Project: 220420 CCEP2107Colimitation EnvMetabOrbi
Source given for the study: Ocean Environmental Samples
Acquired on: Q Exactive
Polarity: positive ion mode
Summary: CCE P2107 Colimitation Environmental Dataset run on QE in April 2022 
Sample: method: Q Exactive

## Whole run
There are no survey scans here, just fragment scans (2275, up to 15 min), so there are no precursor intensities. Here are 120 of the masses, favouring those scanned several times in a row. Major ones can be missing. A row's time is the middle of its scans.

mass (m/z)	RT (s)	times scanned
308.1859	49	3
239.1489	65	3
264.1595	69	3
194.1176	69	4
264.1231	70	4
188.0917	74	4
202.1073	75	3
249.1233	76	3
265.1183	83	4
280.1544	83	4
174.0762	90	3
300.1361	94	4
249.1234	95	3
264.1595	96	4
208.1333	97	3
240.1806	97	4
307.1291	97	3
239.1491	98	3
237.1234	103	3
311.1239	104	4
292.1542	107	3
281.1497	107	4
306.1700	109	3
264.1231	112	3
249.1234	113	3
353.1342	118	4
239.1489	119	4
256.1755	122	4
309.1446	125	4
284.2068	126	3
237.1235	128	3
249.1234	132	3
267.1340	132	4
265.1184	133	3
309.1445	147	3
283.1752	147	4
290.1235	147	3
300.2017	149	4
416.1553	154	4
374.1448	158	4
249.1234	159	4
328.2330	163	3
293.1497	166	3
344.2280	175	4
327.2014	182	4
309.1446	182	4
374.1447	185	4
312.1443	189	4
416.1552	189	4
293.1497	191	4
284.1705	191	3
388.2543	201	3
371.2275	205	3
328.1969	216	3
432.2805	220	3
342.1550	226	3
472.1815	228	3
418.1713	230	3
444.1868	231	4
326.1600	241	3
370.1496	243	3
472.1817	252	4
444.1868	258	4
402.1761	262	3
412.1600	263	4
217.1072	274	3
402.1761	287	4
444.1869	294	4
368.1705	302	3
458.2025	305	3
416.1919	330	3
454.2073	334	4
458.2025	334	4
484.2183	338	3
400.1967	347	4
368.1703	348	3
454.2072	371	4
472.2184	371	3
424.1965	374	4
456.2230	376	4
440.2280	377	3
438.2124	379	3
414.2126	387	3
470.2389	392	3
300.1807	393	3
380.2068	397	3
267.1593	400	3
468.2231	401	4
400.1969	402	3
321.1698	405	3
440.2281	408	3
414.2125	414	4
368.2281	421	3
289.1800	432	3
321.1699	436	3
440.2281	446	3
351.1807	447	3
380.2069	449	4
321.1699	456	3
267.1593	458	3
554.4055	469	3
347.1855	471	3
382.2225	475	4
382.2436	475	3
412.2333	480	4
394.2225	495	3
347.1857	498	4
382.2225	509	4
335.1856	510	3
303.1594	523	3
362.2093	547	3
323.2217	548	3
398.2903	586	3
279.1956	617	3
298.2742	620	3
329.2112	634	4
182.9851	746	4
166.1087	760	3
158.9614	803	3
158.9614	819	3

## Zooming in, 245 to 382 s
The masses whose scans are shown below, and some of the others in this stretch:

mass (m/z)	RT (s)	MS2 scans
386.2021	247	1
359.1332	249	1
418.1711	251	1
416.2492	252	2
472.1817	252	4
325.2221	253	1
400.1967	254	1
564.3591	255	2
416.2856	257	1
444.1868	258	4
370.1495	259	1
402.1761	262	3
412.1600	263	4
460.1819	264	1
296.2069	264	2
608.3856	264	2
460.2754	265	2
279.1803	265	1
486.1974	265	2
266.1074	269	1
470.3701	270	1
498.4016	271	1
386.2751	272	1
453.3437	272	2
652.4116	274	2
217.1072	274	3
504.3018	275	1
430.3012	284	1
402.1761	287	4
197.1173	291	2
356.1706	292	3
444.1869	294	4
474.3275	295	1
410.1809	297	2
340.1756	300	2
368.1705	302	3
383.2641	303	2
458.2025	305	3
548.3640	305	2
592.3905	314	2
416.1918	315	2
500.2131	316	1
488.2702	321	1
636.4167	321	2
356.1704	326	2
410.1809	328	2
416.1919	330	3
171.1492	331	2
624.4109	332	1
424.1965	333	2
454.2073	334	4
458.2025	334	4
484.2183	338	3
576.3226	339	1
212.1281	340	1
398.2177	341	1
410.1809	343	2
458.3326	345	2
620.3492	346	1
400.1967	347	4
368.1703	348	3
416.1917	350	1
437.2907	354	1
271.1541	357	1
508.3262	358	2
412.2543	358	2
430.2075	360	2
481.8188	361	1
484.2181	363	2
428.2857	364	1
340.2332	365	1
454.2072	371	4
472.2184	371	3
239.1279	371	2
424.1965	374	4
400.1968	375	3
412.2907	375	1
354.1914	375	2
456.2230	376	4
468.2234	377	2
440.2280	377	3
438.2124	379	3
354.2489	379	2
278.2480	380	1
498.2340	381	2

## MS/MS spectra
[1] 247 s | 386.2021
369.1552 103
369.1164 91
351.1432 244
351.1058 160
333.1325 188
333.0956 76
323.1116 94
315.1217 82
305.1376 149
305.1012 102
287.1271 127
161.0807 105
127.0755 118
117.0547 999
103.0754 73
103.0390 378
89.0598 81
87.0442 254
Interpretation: [M+NH4]+ of C15H28O10; a weak lead is COC(=O)COCCOCCOCCOCCOCCOCC(=O)O or something close to it. Confidence 0.51.
Possible structures for C15H28O10 [M+NH4]+ (probability):
  COC(=O)COCCOCCOCCOCCOCCOCC(=O)O, p=25%
  other, p=75%
Peak assignments:
  m/z 87.0442 C4H7O2+
  m/z 89.0598 C4H9O2+
  m/z 103.0390 C4H7O3+
  m/z 103.0754 C5H11O2+
  m/z 117.0547 C5H9O3+
  m/z 127.0755 C7H11O2+
  m/z 161.0807 C7H13O4+

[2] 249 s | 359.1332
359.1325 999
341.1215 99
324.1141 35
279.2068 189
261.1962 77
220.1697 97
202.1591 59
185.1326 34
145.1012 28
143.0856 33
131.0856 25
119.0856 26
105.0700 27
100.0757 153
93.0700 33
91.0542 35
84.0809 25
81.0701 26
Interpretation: Small ions: 145.1012 C11H13+, 143.0856 C11H11+, 131.0856 C10H11+, 119.0856 C9H11+, 105.0700 C8H9+, 100.0757 C5H10NO+, 93.0700 C7H9+, 91.0542 C7H7+, 84.0809 C5H10N+, 81.0701 C6H9+. No formula scored well. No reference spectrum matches.

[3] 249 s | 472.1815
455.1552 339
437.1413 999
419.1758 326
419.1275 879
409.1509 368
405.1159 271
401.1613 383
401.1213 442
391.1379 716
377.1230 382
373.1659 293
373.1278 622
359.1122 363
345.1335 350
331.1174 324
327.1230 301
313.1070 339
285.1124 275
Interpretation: Ion C21H30NO11+, likely [M+NH4]+ of C21H26O11; structure open. Confidence 0.98.
Peak assignments:
  m/z 313.1070 C18H17O5+
  m/z 327.1230 C19H19O5+
  m/z 331.1174 C18H19O6+
  m/z 345.1335 C19H21O6+
  m/z 359.1122 C19H19O7+
  m/z 373.1278 C20H21O7+
  m/z 377.1230 C19H21O8+
  m/z 391.1379 C20H23O8+
  m/z 455.1552 C21H27O11+ (NH3 lost)

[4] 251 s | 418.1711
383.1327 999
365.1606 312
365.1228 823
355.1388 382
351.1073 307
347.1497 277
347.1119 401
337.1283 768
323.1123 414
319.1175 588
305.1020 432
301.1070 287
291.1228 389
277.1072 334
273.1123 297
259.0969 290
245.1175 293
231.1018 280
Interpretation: Ion C18H28NO10+, likely [M+NH4]+ of C18H24O10; structure open. Confidence 0.95.
Peak assignments:
  m/z 245.1175 C15H17O3+
  m/z 259.0969 C15H15O4+
  m/z 273.1123 C16H17O4+
  m/z 277.1072 C15H17O5+
  m/z 291.1228 C16H19O5+
  m/z 301.1070 C17H17O5+
  m/z 305.1020 C16H17O6+
  m/z 319.1175 C17H19O6+
  m/z 323.1123 C16H19O7+
  m/z 337.1283 C17H21O7+
  m/z 347.1119 C18H19O7+
  m/z 351.1073 C17H19O8+
  m/z 355.1388 C17H23O8+ (CH5NO2 lost)
  m/z 365.1228 C18H21O8+ (2 H2O + NH3 lost)

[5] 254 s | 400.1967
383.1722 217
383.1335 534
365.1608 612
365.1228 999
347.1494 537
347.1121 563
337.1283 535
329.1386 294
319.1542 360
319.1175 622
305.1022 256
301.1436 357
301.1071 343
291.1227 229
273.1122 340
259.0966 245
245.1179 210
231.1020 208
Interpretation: Ion C19H30NO8+, likely [M+NH4]+ of C19H26O8; structure open. Confidence 0.96.
Peak assignments:
  m/z 273.1122 C16H17O4+
  m/z 291.1227 C16H19O5+
  m/z 301.1071 C17H17O5+
  m/z 301.1436 C18H21O4+
  m/z 305.1022 C16H17O6+
  m/z 319.1175 C17H19O6+
  m/z 319.1542 C18H23O5+
  m/z 329.1386 C19H21O5+
  m/z 337.1283 C17H21O7+
  m/z 347.1494 C19H23O6+ (2 H2O + NH3 lost)
  m/z 365.1608 C19H25O7+ (H2O + NH3 lost)

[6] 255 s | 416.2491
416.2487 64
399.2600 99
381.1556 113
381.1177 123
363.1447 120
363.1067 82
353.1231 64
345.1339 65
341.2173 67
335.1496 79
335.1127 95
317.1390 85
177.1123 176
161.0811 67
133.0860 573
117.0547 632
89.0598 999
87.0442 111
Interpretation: [M+NH4]+ of C17H34O10; a weak lead is COC(=O)COCCOCCOCCOCCOCCOCCOCCO or something close to it. Confidence 0.52. Likely class: Carboxylic acids and derivatives.
Possible structures for C17H34O10 [M+NH4]+ (probability):
  COC(=O)COCCOCCOCCOCCOCCOCCOCCO, p=38%
  other, p=62%
Peak assignments:
  m/z 87.0442 C4H7O2+
  m/z 89.0598 C4H9O2+
  m/z 117.0547 C5H9O3+
  m/z 133.0860 C6H13O3+
  m/z 161.0811 C7H13O4+
  m/z 177.1123 C8H17O4+
  m/z 341.2173 C15H33O8+ (C2H5NO2 lost)
  m/z 416.2487 C17H38NO10+ precursor

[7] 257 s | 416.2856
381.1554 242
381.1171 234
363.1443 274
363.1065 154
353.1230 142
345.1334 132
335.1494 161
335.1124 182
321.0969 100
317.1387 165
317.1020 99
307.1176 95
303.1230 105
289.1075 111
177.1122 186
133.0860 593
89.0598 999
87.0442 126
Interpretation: Ion C18H42NO9+, likely [M+NH4]+ of C18H38O9; structure open.

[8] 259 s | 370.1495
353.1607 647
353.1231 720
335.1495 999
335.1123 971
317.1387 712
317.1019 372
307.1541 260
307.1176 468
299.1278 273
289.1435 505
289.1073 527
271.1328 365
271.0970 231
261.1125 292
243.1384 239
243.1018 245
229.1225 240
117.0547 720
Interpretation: Ion C17H24NO8+, likely [M+NH4]+ of C17H20O8; structure open. Confidence 0.87.
Peak assignments:
  m/z 117.0547 C5H9O3+
  m/z 229.1225 C15H17O2+
  m/z 243.1018 C15H15O3+
  m/z 243.1384 C16H19O2+
  m/z 261.1125 C15H17O4+
  m/z 271.0970 C16H15O4+
  m/z 289.1073 C16H17O5+
  m/z 307.1176 C16H19O6+ (CH5NO2 lost)
  m/z 317.1019 C17H17O6+ (2 H2O + NH3 lost)
  m/z 335.1123 C17H19O7+ (H2O + NH3 lost)
  m/z 353.1231 C17H21O8+ (NH3 lost)

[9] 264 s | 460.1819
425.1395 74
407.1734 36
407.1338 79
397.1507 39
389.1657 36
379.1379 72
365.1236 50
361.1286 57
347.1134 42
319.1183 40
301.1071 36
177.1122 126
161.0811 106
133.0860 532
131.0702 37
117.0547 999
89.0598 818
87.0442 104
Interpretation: Ion C20H30NO11+, likely [M+NH4]+ of C20H26O11; structure open. This scan alone may not settle the call. Confidence 0.91.
Peak assignments:
  m/z 87.0442 C4H7O2+
  m/z 89.0598 C4H9O2+
  m/z 117.0547 C5H9O3+
  m/z 133.0860 C6H13O3+
  m/z 161.0811 C7H13O4+
  m/z 177.1122 C8H17O4+
  m/z 319.1183 C17H19O6+
  m/z 347.1134 C18H19O7+
  m/z 361.1286 C19H21O7+
  m/z 365.1236 C18H21O8+
  m/z 379.1379 C19H23O8+
  m/z 407.1338 C20H23O9+ (2 H2O + NH3 lost)

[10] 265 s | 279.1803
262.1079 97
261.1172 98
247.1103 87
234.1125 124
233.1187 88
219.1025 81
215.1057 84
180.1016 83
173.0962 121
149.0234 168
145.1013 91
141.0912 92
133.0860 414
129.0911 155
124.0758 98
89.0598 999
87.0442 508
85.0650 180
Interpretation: Ion C13H27O6+, likely [M+H]+ of C13H26O6; structure open. Confidence 0.97.
Peak assignments:
  m/z 85.0650 C5H9O+
  m/z 87.0442 C4H7O2+
  m/z 89.0598 C4H9O2+
  m/z 129.0911 C7H13O2+
  m/z 133.0860 C6H13O3+
  m/z 141.0912 C8H13O2+
  m/z 145.1013 C11H13+

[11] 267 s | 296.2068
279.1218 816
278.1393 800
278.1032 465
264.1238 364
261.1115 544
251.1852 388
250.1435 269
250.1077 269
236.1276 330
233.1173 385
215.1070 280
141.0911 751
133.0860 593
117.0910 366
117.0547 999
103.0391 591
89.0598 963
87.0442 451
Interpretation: Comes out with scan 10, and together they fit one molecule, C13H26O6, as [M+H]+ there and [M+NH4]+ here. That would make the ion C13H30NO6+.

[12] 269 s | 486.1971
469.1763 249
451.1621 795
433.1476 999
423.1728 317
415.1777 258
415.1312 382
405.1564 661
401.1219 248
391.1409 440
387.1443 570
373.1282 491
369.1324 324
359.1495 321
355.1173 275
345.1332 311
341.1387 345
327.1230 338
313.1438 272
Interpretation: The ion is C22H32NO11+. Confidence 1.00.
Peak assignments:
  m/z 313.1438 C19H21O4+
  m/z 327.1230 C19H19O5+
  m/z 341.1387 C20H21O5+
  m/z 345.1332 C19H21O6+
  m/z 355.1173 C20H19O6+
  m/z 359.1495 C20H23O6+
  m/z 373.1282 C20H21O7+
  m/z 387.1443 C21H23O7+
  m/z 423.1728 C17H29NO11+•

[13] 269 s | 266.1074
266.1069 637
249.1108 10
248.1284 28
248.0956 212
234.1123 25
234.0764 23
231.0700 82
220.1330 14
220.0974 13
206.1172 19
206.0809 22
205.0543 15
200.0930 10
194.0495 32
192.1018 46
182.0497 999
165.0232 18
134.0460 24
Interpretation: Likely CSc1nc(NCC=C(C)CO)c2[nH]cnc2n1 (C11H15N5OS, [M+H]+). Confidence 0.80. Likely class: Imidazopyrimidines.
Possible structures for C11H15N5OS [M+H]+ (probability):
  CSc1nc(NCC=C(C)CO)c2[nH]cnc2n1, p=80%
  other, p=20%
Peak assignments:
  m/z 182.0497 C6H8N5S+ (C5H8O lost)
  m/z 231.0700 C11H11N4S+ (H2O + NH3 lost)
  m/z 266.1069 C11H16N5OS+ precursor

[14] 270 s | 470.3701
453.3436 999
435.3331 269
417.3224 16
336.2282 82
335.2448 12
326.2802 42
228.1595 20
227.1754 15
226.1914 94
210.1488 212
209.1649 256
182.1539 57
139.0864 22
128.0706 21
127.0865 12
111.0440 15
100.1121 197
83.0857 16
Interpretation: Tentatively O=C1CCCCC(=O)NCCCCCCNC(=O)CCCCC(=O)NCCCCCCN1 (C24H44N4O4, [M+NH4]+). Confidence 0.68.
Possible structures for C24H44N4O4 [M+NH4]+ (probability):
  O=C1CCCCC(=O)NCCCCCCNC(=O)CCCCC(=O)NCCCCCCN1, p=68%
  other, p=32%
Peak assignments:
  m/z 100.1121 C6H14N+
  m/z 182.1539 C11H20NO+
  m/z 209.1649 C12H21N2O+
  m/z 210.1488 C12H20NO2+
  m/z 226.1914 C12H24N3O+
  m/z 326.2802 C18H36N3O2+
  m/z 435.3331 C24H43N4O3+ (H2O + NH3 lost)
  m/z 453.3436 C24H45N4O4+ (NH3 lost)

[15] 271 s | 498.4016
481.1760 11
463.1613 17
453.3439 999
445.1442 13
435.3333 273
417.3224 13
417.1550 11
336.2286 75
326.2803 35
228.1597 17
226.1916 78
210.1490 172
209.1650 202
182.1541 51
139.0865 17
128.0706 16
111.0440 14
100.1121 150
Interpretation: Neutral losses: C2H7N to 453.3439. Small ions: 100.1121 C6H14N+. No formula scored well. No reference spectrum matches.

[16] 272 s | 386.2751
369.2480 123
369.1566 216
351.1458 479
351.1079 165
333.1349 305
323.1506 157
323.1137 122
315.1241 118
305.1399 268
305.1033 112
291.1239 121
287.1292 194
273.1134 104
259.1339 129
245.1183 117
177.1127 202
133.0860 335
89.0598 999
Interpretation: Ion C17H40NO8+, likely [M+NH4]+ of C17H36O8; structure open. Much of the strong signal is not assigned to this ion.

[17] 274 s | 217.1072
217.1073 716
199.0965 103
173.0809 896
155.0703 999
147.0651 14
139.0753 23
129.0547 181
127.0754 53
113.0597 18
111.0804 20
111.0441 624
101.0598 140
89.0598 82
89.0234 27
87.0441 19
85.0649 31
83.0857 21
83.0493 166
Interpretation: Tentatively Lactone G (AA-DEG), O=C1CCCCC(=O)OCCOCCO1 (C10H16O5, [M+H]+). Confidence 0.62.
Possible structures for C10H16O5 [M+H]+ (probability):
  Lactone G (AA-DEG), O=C1CCCCC(=O)OCCOCCO1, p=62%
  other, p=38%
Peak assignments:
  m/z 83.0493 C5H7O+
  m/z 89.0598 C4H9O2+
  m/z 101.0598 C5H9O2+
  m/z 111.0441 C6H7O2+
  m/z 127.0754 C7H11O2+ (C3H6O3 lost)
  m/z 129.0547 C6H9O3+ (C4H8O2 lost)
  m/z 155.0703 C8H11O3+ (C2H6O2 lost)
  m/z 173.0809 C8H13O4+ (C2H4O lost)
  m/z 199.0965 C10H15O4+ (H2O lost)
  m/z 217.1073 C10H17O5+ precursor

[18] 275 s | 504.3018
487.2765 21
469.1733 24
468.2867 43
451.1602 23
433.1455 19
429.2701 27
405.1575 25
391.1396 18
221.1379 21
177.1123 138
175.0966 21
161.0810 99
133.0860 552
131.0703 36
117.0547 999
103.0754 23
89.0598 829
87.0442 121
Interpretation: Ion C21H46NO12+, likely [M+NH4]+ of C21H42O12; structure open. Confidence 0.93. Likely class: Carboxylic acids and derivatives.
Possible structures for C21H42O12 [M+NH4]+ (probability):
  O=C(O)CCOCCOCCOCCOCCOCCOCCOCCOCCOCCO, p=14%
  COC(=O)COCCOCCOCCOCCOCCOCCOCCOCCOCCO, p=7%
  other, p=79%
Peak assignments:
  m/z 87.0442 C4H7O2+
  m/z 89.0598 C4H9O2+
  m/z 117.0547 C5H9O3+
  m/z 133.0860 C6H13O3+
  m/z 161.0810 C7H13O4+
  m/z 177.1123 C8H17O4+

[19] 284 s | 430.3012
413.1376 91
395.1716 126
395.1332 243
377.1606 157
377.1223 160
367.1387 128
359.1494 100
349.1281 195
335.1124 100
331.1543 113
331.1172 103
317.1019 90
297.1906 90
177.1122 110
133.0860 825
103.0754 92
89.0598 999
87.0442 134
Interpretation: Ion C19H44NO9+, likely [M+NH4]+ of C19H40O9; structure open. Confidence 0.96. Likely class: Organooxygen compounds.
Peak assignments:
  m/z 87.0442 C4H7O2+
  m/z 89.0598 C4H9O2+
  m/z 103.0754 C5H11O2+
  m/z 133.0860 C6H13O3+
  m/z 177.1122 C8H17O4+
  m/z 297.1906 C13H29O7+

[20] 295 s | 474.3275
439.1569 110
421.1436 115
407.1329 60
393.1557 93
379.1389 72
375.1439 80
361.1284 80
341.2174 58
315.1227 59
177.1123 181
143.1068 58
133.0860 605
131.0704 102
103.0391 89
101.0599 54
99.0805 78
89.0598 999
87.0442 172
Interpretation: Ion C21H48NO10+, likely [M+NH4]+ of C21H44O10; structure open. Confidence 0.95. Likely class: Organooxygen compounds.
Peak assignments:
  m/z 87.0442 C4H7O2+
  m/z 89.0598 C4H9O2+
  m/z 99.0805 C6H11O+
  m/z 101.0599 C5H9O2+
  m/z 103.0391 C4H7O3+
  m/z 131.0704 C6H11O3+
  m/z 133.0860 C6H13O3+
  m/z 143.1068 C8H15O2+
  m/z 177.1123 C8H17O4+
  m/z 341.2174 C15H33O8+

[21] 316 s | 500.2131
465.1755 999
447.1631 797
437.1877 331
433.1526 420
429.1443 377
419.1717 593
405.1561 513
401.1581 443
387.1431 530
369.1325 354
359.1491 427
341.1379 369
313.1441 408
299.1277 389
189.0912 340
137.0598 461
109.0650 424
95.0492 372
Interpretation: Ion C23H34NO11+, likely [M+NH4]+ of C23H30O11; structure open. Confidence 0.97.
Peak assignments:
  m/z 95.0492 C6H7O+
  m/z 109.0650 C7H9O+
  m/z 137.0598 C8H9O2+
  m/z 189.0912 C12H13O2+
  m/z 341.1379 C20H21O5+
  m/z 359.1491 C20H23O6+
  m/z 369.1325 C21H21O6+
  m/z 387.1431 C21H23O7+
  m/z 465.1755 C23H29O10+ (H2O + NH3 lost)

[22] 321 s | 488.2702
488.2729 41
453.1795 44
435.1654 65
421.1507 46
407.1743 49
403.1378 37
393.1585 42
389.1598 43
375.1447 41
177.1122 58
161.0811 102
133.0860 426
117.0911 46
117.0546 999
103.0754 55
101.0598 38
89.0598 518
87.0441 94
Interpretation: Ion C20H42NO12+, likely [M+NH4]+ of C20H38O12; structure open. Confidence 0.93. Likely class: Carboxylic acids and derivatives.
Peak assignments:
  m/z 87.0441 C4H7O2+
  m/z 89.0598 C4H9O2+
  m/z 103.0754 C5H11O2+
  m/z 117.0546 C5H9O3+
  m/z 117.0911 C6H13O2+
  m/z 133.0860 C6H13O3+
  m/z 161.0811 C7H13O4+
  m/z 177.1122 C8H17O4+
  m/z 488.2729 C20H42NO12+ precursor

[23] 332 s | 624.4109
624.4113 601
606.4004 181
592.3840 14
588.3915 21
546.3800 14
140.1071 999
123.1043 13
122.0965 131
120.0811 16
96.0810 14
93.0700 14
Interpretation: Formula C34H57NO9 ([M+H]+), rings plus double bonds: 7. No structure assigned.
Peak assignments:
  m/z 122.0965 C8H12N+
  m/z 140.1071 C8H14NO+
  m/z 606.4004 C34H56NO8+ (H2O lost)
  m/z 624.4113 C34H58NO9+ precursor

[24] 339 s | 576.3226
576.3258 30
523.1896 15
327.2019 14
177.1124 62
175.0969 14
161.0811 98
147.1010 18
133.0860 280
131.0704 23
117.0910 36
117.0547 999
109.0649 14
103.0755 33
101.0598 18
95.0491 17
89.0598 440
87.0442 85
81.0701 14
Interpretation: Ion C24H50NO14+, likely [M+NH4]+ of C24H46O14; structure open. Confidence 0.97. Likely class: Carboxylic acids and derivatives.
Possible structures for C24H46O14 [M+NH4]+ (probability):
  O=C(O)CCOCCOCCOCCOCCOCCOCCOCCOCCOCCOCCC(=O)O, p=24%
  COC(=O)COCCOCCOCCOCCOCCOCCOCCOCCOCCOCC(=O)OC, p=22%
  other, p=54%
Peak assignments:
  m/z 87.0442 C4H7O2+
  m/z 89.0598 C4H9O2+
  m/z 117.0547 C5H9O3+
  m/z 133.0860 C6H13O3+
  m/z 161.0811 C7H13O4+
  m/z 177.1124 C8H17O4+
  m/z 576.3258 C24H50NO14+ precursor

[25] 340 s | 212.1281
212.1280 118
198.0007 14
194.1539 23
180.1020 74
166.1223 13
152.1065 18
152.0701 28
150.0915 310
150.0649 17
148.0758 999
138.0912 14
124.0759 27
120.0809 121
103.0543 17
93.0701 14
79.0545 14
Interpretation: Ion C11H18NO3+, likely [M+H]+ of C11H17NO3; structure open. Confidence 0.97.
Peak assignments:
  m/z 120.0809 C8H10N+ (C3H8O3 lost)
  m/z 148.0758 C9H10NO+
  m/z 150.0915 C9H12NO+ (C2H6O2 lost)
  m/z 180.1020 C10H14NO2+ (CH4O lost)
  m/z 212.1280 C11H18NO3+ precursor

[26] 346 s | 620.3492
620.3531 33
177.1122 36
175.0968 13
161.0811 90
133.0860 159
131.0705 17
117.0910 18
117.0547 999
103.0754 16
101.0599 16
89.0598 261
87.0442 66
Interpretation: Ion C26H54NO15+, likely [M+NH4]+ of C26H50O15; structure open. Confidence 0.99. Likely class: Carboxylic acids and derivatives.
Possible structures for C26H50O15 [M+NH4]+ (probability):
  COC(=O)COCCOCCOCCOCCOCCOCCOCCOCCOCCOCCOCC(=O)OC, p=45%
  O=C(O)CCOCCOCCOCCOCCOCCOCCOCCOCCOCCOCCOCCC(=O)O, p=24%
  other, p=31%
Peak assignments:
  m/z 87.0442 C4H7O2+
  m/z 89.0598 C4H9O2+
  m/z 117.0547 C5H9O3+
  m/z 133.0860 C6H13O3+
  m/z 161.0811 C7H13O4+
  m/z 620.3531 C26H54NO15+ precursor

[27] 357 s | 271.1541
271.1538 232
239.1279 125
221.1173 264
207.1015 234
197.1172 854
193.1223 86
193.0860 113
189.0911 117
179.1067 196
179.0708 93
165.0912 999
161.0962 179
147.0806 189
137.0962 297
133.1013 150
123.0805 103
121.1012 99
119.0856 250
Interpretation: The ion is C14H23O5+. Confidence 1.00.
Peak assignments:
  m/z 119.0856 C9H11+
  m/z 121.1012 C9H13+
  m/z 123.0805 C8H11O+
  m/z 133.1013 C10H13+
  m/z 137.0962 C9H13O+
  m/z 147.0806 C10H11O+
  m/z 161.0962 C11H13O+
  m/z 165.0912 C10H13O2+
  m/z 179.1067 C11H15O2+ (C3H8O3 lost)
  m/z 189.0911 C12H13O2+
  m/z 193.0860 C11H13O3+
  m/z 193.1223 C12H17O2+ (C2H6O3 lost)
  m/z 197.1172 C11H17O3+ (C3H6O2 lost)
  m/z 207.1015 C12H15O3+
  m/z 221.1173 C13H17O3+
  m/z 239.1279 C13H19O4+ (CH4O lost)
  m/z 271.1538 C14H23O5+ precursor

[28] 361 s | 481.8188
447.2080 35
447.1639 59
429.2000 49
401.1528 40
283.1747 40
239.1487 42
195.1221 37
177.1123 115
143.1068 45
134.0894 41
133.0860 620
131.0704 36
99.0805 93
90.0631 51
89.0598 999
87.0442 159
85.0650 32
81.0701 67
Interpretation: Small ions: 133.0860 C6H13O3+, 99.0805 C6H11O+, 89.0598 C4H9O2+, 87.0442 C4H7O2+, 81.0701 C6H9+. No formula scored well. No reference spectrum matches.

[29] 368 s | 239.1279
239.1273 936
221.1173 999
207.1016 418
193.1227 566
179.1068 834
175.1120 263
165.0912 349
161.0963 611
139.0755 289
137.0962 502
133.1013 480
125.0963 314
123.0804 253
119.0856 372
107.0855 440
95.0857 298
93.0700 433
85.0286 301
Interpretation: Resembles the [M+H-H2O]+ spectrum of artemisinin (CC1CCC2C(C)C(=O)OC3OC4(C)CCC1C32OO4, m/z 265.1434); the precursor differs by -C2H2. Ion formula C13H19O4+. Treat the relationship as a lead only.
Peak assignments:
  m/z 93.0700 C7H9+
  m/z 95.0857 C7H11+
  m/z 107.0855 C8H11+
  m/z 119.0856 C9H11+
  m/z 123.0804 C8H11O+
  m/z 133.1013 C10H13+
  m/z 137.0962 C9H13O+
  m/z 139.0755 C8H11O2+
  m/z 161.0963 C11H13O+ (C2H6O3 lost)
  m/z 165.0912 C10H13O2+ (C3H6O2 lost)
  m/z 175.1120 C12H15O+ (CH2O2 + H2O lost)
  m/z 179.1068 C11H15O2+ (C2H4O2 lost)
  m/z 193.1227 C12H17O2+ (CH2O2 lost)
  m/z 207.1016 C12H15O3+ (CH4O lost)
  m/z 221.1173 C13H17O3+ (H2O lost)
  m/z 239.1273 C13H19O4+ precursor

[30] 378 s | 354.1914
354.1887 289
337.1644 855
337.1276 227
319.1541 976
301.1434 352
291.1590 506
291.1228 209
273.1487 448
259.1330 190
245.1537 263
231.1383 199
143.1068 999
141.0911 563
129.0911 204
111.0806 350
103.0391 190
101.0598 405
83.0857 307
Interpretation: The ion is C18H28NO6+. Confidence 1.00.
Peak assignments:
  m/z 83.0857 C6H11+
  m/z 101.0598 C5H9O2+
  m/z 103.0391 C4H7O3+
  m/z 111.0806 C7H11O+
  m/z 129.0911 C7H13O2+
  m/z 141.0911 C8H13O2+
  m/z 143.1068 C8H15O2+
  m/z 231.1383 C15H19O2+
  m/z 245.1537 C16H21O2+
  m/z 259.1330 C16H19O3+
  m/z 273.1487 C17H21O3+
  m/z 291.1228 C16H19O5+
  m/z 291.1590 C17H23O4+ (CH5NO2 lost)
  m/z 301.1434 C18H21O4+ (2 H2O + NH3 lost)
  m/z 319.1541 C18H23O5+ (H2O + NH3 lost)
  m/z 337.1644 C18H25O6+ (NH3 lost)
  m/z 354.1887 C18H28NO6+ precursor

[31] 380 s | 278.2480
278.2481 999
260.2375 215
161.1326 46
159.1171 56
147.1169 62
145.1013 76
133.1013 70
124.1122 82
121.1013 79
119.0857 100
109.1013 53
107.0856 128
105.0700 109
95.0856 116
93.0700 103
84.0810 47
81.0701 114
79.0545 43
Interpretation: The ion is C18H32NO+. Confidence 1.00.
Peak assignments:
  m/z 79.0545 C6H7+
  m/z 81.0701 C6H9+
  m/z 84.0810 C5H10N+
  m/z 93.0700 C7H9+
  m/z 95.0856 C7H11+
  m/z 105.0700 C8H9+
  m/z 107.0856 C8H11+
  m/z 109.1013 C8H13+
  m/z 119.0857 C9H11+
  m/z 121.1013 C9H13+
  m/z 124.1122 C8H14N+
  m/z 133.1013 C10H13+
  m/z 145.1013 C11H13+
  m/z 147.1169 C11H15+
  m/z 161.1326 C12H17+
  m/z 260.2375 C18H30N+ (H2O lost)
  m/z 278.2481 C18H32NO+ precursor

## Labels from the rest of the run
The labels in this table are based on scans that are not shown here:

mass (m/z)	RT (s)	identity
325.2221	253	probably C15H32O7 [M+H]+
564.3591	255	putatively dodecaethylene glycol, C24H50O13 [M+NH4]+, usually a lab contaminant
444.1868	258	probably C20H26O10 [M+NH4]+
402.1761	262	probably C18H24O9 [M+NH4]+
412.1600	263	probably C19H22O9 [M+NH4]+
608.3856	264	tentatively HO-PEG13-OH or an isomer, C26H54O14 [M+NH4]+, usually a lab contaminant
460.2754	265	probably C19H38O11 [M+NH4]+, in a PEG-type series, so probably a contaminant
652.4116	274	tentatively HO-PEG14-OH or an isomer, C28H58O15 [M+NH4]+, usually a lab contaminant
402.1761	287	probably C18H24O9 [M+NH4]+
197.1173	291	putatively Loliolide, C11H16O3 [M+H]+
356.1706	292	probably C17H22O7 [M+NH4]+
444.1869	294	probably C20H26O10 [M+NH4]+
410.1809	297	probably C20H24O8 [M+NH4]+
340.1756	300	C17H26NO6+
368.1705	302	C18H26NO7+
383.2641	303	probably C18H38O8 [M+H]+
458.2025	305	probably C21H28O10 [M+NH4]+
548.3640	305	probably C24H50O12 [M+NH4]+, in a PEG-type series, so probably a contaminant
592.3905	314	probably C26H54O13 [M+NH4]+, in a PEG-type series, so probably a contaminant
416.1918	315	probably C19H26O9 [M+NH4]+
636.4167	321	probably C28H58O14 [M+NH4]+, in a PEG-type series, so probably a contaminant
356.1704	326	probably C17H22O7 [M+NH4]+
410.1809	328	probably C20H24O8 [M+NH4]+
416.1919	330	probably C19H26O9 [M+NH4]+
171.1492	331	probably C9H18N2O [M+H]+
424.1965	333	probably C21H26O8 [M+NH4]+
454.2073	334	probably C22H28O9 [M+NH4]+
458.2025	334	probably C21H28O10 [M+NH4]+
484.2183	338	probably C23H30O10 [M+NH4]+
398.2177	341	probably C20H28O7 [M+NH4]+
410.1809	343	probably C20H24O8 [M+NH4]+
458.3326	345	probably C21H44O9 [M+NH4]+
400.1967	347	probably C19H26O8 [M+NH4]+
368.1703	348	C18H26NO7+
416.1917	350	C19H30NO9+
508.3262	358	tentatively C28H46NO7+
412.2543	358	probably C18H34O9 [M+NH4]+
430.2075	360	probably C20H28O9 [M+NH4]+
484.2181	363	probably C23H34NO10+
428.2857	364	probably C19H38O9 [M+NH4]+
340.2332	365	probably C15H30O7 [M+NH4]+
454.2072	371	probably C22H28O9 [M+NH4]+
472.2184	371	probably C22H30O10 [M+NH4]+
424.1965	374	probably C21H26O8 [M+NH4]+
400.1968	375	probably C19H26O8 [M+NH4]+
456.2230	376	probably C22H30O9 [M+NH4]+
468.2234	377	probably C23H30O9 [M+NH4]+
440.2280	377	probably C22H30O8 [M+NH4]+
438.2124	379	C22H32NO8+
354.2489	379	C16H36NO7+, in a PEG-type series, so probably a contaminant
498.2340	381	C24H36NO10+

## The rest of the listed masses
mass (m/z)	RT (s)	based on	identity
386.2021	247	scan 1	tentatively COC(=O)COCCOCCOCCOCCOCCOCC(=O)O or an isomer, C15H28O10 [M+NH4]+, usually a lab contaminant
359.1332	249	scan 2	unlabelled
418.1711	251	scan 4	probably C18H24O10 [M+NH4]+
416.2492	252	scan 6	tentatively COC(=O)COCCOCCOCCOCCOCCOCCOCCO or an isomer, C17H34O10 [M+NH4]+, usually a lab contaminant
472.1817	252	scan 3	probably C21H26O11 [M+NH4]+
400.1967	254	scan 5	probably C19H26O8 [M+NH4]+
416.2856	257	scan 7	probably C18H38O9 [M+NH4]+, in a PEG-type series, so probably a contaminant
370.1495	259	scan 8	probably C17H20O8 [M+NH4]+
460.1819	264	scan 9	probably C20H26O11 [M+NH4]+
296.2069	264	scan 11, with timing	probably [M+NH4]+ of the molecule that gives 279.1803 (C13H26O6)
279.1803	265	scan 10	probably C13H26O6 [M+H]+
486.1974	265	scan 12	C22H32NO11+
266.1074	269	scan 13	likely CSc1nc(NCC=C(C)CO)c2[nH]cnc2n1, C11H15N5OS [M+H]+
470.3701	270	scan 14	tentatively O=C1CCCCC(=O)NCCCCCCNC(=O)CCCCC(=O)NCCCCCCN1, C24H44N4O4 [M+NH4]+, usually a lab contaminant
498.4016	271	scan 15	unlabelled
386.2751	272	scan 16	probably C17H36O8 [M+NH4]+ (the spectrum may be mixed)
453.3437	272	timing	probably [M+H]+ of the molecule that gives 470.3701 (tentatively O=C1CCCCC(=O)NCCCCCCNC(=O)CCCCC(=O)NCCCCCCN1), usually a lab contaminant
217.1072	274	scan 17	tentatively Lactone G (AA-DEG), C10H16O5 [M+H]+, usually a lab contaminant
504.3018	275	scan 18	probably C21H42O12 [M+NH4]+, in a PEG-type series, so probably a contaminant
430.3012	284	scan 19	probably C19H40O9 [M+NH4]+
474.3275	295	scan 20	probably C21H44O10 [M+NH4]+
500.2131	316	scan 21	probably C23H30O11 [M+NH4]+
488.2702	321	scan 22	probably C20H38O12 [M+NH4]+
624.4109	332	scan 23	probably C34H57NO9 [M+H]+
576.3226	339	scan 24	probably C24H46O14 [M+NH4]+
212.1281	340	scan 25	probably C11H17NO3 [M+H]+
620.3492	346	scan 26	probably C26H50O15 [M+NH4]+
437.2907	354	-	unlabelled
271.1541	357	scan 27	C14H23O5+
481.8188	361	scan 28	unlabelled
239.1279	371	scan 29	C13H19O4+
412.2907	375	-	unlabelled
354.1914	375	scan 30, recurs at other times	C18H28NO6+ (perhaps background, or a peak's tail)
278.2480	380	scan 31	C18H32NO+

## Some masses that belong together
- At 265 s, 2 masses probably come from one molecule, C13H26O6: 279.1803 [M+H]+ and 296.2069 [M+NH4]+.
- At 270 s, 2 masses probably come from one molecule, tentatively O=C1CCCCC(=O)NCCCCCCNC(=O)CCCCC(=O)NCCCCCCN1 (C24H44N4O4), usually a lab contaminant: 470.3701 [M+NH4]+ and 453.3437 [M+H]+.